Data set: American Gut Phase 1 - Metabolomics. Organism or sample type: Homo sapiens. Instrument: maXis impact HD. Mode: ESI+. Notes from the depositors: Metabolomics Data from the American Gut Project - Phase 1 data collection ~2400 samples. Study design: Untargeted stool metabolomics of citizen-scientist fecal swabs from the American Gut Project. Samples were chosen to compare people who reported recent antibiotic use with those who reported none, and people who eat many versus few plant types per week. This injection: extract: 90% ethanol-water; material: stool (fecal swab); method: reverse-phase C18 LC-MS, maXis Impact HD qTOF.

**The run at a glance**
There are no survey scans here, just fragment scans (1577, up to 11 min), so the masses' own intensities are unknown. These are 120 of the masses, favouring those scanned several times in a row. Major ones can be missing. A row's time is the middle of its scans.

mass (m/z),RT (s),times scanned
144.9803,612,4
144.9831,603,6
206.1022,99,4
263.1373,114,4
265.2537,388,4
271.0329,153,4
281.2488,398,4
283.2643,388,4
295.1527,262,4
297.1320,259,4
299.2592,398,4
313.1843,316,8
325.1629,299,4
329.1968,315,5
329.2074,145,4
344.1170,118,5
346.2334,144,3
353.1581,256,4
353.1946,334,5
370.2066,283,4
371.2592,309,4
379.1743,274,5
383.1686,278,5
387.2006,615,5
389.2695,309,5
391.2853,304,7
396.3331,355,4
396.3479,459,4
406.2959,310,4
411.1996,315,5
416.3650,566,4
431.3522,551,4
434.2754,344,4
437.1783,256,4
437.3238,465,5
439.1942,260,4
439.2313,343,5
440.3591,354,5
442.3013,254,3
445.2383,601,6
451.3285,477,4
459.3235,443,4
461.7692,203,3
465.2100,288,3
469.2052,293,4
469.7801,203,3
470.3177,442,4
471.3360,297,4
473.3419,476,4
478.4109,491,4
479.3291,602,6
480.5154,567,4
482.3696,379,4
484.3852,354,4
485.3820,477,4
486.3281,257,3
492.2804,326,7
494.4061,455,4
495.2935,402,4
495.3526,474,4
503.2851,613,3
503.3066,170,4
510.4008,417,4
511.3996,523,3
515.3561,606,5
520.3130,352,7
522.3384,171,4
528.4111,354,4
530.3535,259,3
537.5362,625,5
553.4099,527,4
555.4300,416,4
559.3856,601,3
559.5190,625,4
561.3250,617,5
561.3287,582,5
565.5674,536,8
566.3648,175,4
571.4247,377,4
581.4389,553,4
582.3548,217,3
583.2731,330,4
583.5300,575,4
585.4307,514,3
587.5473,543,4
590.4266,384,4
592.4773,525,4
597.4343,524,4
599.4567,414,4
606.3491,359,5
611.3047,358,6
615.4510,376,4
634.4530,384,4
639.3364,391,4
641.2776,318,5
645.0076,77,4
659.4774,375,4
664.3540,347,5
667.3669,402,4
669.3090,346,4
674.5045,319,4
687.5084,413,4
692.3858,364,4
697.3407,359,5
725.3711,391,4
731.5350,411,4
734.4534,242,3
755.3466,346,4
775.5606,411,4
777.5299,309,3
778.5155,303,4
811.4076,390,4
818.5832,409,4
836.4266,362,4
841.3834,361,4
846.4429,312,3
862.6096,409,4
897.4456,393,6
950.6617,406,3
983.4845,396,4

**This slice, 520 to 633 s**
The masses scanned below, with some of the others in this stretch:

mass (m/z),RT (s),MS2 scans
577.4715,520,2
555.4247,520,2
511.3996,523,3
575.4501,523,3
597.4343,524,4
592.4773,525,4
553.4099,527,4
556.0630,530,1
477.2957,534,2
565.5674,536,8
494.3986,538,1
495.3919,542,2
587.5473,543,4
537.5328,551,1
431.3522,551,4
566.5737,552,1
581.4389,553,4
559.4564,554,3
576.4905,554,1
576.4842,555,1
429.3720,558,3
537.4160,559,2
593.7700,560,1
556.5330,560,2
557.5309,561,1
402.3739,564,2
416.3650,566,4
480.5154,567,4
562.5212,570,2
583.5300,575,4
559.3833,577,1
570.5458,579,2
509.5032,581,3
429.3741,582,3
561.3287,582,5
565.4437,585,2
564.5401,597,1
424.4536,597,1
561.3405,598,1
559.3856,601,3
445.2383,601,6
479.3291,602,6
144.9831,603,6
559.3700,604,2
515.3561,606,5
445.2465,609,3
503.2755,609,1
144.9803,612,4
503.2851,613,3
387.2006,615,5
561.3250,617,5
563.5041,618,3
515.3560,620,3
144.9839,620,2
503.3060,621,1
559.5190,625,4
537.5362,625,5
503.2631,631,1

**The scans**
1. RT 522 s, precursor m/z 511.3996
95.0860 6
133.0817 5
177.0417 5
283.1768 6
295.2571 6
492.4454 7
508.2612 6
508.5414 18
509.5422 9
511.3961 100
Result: Ion formula probably C28H56NaO6+. A better scan would help confirm this.

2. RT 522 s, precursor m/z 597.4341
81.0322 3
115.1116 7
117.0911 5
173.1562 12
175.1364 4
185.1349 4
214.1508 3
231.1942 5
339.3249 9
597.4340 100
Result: Ion formula probably C32H62NaO8+. Another ion of the same compound would help confirm this.

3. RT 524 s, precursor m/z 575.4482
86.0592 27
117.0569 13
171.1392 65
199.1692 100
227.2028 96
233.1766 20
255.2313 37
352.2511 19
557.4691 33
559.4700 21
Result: Ion formula probably C32H63O8+. A better scan would help confirm this.

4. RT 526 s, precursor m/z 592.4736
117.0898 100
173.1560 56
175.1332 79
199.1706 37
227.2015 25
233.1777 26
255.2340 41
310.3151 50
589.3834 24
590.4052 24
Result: Unassigned.

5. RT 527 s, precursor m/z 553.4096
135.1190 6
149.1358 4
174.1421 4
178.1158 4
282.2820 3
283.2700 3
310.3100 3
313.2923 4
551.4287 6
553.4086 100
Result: Ion formula probably C30H58NaO7+. A better scan would help confirm this.

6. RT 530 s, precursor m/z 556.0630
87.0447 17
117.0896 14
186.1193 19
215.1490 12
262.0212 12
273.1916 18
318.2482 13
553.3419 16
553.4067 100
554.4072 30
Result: By mass alone: 87.0447 C4H7O2+.

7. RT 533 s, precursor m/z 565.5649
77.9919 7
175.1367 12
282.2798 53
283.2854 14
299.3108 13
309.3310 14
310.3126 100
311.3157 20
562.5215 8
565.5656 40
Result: The ion is C36H73N2O2+. A better scan would help confirm this.

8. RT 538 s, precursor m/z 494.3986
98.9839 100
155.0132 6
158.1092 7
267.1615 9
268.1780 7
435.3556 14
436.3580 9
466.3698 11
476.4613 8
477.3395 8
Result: Ion formula probably C26H57NO5P+. A better scan would help confirm this.
Annotated peaks:
- 98.9839 H4O4P+

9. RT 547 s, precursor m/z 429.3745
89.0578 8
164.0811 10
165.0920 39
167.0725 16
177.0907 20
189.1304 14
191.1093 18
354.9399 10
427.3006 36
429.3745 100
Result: The ion is C29H49O2+. A better scan would help confirm this.

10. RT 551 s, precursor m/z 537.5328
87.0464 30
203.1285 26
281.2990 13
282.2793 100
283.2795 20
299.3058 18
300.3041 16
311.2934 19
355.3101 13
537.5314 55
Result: Ion formula probably C34H69N2O2+. A better scan would help confirm this.
Possible structures for C34H68N2O2 [M+H]+ (probability):
- N-[2-(hexadecanoylamino)ethyl]hexadecanamide, CCCCCCCCCCCCCCCC(=O)NCCNC(=O)CCCCCCCCCCCCCCC: 27%
- 2-hexyl-N-[2-(2-hexyldecanoylamino)ethyl]decanamide, CCCCCCCCC(CCCCCC)C(=O)NCCNC(=O)C(CCCCCC)CCCCCCCC: 4%
- something else: 69%
Annotated peaks:
- 282.2793 C18H36NO+
- 299.3058 C18H39N2O+
- 311.2934 C20H39O2+
- 537.5314 C34H69N2O2+ precursor

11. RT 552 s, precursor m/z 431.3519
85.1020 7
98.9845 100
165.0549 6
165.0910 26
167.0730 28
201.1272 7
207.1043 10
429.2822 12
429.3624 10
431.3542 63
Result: Ion formula probably C28H47O3+. A better scan would help confirm this. Some main peaks are unassigned, so the spectrum may be mixed.

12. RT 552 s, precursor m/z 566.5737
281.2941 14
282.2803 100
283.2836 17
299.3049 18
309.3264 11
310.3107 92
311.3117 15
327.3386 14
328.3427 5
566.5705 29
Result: [M+H]+ of C36H72N2O2; a weak lead is N-[2-(hexadecanoylamino)ethyl]octadecanamide, CCCCCCCCCCCCCCCCCC(=O)NCCNC(=O)CCCCCCCCCCCCCCC or something close to it. What was isolated is the M+1 isotope of that ion.

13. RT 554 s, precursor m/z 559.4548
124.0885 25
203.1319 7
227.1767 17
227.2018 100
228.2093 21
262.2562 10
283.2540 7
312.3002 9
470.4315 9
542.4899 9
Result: The ion is C32H63O7+. A better scan would help confirm this.

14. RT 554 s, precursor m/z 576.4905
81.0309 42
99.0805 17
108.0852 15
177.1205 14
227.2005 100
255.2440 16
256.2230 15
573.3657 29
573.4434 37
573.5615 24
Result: By mass alone: 99.0805 C6H11O+.

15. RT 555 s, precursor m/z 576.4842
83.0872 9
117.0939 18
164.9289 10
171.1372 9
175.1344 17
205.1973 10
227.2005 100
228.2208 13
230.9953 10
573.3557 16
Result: Ion formula probably C32H66NO7+.
Possible structures for C32H62O7 [M+NH4]+ (probability):
- CCCCCCCCCCCCCCCC(=O)OCCOCCOCCOCCOC(=O)CCCCCCC: 4%
- CCCCCCCCCCCC(=O)OCCOCCOCCOCCOC(=O)CCCCCCCCCCC: 4%
- CCCCCCCCCCCCCCCC(=O)OCCOCCOCCOCCOC(=O)C(CC)CCCC: 3%
- something else: 89%
Annotated peaks:
- 171.1372 C10H19O2+
- 175.1344 C12H17N+•
- 227.2005 C14H27O2+

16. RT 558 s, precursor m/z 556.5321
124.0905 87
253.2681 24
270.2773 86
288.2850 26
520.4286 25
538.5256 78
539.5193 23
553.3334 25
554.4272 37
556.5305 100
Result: The ion is C34H70NO4+. A better scan would help confirm this. Some main peaks are unassigned, so the spectrum may be mixed.

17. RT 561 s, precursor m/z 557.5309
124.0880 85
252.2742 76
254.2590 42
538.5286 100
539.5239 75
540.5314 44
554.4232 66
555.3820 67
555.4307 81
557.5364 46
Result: No annotation.

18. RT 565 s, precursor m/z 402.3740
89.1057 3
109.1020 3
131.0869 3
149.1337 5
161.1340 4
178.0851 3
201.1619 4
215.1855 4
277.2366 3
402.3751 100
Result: Ion formula probably C27H48NO+. A better scan would help confirm this.

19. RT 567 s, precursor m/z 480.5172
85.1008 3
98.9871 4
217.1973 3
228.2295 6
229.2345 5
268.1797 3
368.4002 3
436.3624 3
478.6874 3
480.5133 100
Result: Ion formula probably C32H66NO+. A better scan would help confirm this.

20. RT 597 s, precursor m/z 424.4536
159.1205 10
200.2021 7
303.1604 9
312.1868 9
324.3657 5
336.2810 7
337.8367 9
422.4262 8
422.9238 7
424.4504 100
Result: Ion formula probably C28H58NO+. A better scan would help confirm this.

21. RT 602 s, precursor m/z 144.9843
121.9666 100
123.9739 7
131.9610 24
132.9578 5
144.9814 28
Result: Likely inorganic or metal-containing ion. A better scan would help confirm this.

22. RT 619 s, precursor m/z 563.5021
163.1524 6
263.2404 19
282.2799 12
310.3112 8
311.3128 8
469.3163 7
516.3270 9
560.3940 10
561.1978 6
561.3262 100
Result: The ion is C36H67O4+. A better scan would help confirm this. Some main peaks are unassigned, so the spectrum may be mixed.

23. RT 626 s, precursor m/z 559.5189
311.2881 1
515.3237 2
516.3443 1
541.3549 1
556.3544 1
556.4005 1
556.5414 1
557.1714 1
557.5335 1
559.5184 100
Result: Ion formula probably C34H68N2NaO2+. Another ion of the same compound would help confirm this.

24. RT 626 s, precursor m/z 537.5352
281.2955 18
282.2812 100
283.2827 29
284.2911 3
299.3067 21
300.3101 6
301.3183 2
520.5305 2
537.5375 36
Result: The ion is C34H69N2O2+. A better scan would help confirm this.

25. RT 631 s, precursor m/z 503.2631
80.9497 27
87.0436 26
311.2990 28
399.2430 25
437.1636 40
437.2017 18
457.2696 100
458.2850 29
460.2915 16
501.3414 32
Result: Ion formula probably C26H40NaO8+. A better scan would help confirm this.

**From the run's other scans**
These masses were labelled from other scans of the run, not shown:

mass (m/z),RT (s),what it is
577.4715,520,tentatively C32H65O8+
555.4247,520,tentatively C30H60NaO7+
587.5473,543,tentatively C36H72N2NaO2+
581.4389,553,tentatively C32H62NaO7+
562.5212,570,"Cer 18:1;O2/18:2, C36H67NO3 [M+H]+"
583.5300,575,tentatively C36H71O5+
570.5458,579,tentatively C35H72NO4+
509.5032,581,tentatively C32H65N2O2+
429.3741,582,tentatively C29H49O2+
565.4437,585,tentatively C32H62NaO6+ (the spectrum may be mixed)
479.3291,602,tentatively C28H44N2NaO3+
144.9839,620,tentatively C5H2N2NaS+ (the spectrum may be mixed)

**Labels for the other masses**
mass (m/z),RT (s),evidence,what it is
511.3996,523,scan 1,tentatively C28H56NaO6+
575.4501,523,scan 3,tentatively C32H63O8+
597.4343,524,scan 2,tentatively C32H62NaO8+
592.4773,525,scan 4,no label
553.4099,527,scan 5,tentatively C30H58NaO7+
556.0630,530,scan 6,no label
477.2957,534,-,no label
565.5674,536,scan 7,probably C36H73N2O2+
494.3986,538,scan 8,tentatively C26H57NO5P+
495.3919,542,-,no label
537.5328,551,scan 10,tentatively C34H69N2O2+
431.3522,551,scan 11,tentatively C28H47O3+ (the spectrum may be mixed)
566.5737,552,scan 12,perhaps an isotope peak of C36H73N2O2+
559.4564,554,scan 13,probably C32H63O7+
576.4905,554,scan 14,no label
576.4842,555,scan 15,tentatively C32H66NO7+
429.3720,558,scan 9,probably C29H49O2+
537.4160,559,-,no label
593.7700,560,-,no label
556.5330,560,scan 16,probably C34H70NO4+ (the spectrum may be mixed)
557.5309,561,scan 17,no label
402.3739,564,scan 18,tentatively C27H48NO+
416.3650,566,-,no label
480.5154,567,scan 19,tentatively C32H66NO+
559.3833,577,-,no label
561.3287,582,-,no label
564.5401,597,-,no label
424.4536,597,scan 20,tentatively C28H58NO+
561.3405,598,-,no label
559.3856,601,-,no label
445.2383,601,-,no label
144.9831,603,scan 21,probably an inorganic or metal-containing ion
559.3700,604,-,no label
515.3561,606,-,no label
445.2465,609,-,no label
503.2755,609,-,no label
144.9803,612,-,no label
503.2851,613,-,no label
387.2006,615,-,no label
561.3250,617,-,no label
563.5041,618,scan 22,probably C36H67O4+ (the spectrum may be mixed)
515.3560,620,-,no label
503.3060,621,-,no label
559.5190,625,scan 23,tentatively C34H68N2NaO2+
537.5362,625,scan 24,probably C34H69N2O2+
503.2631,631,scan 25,tentatively C26H40NaO8+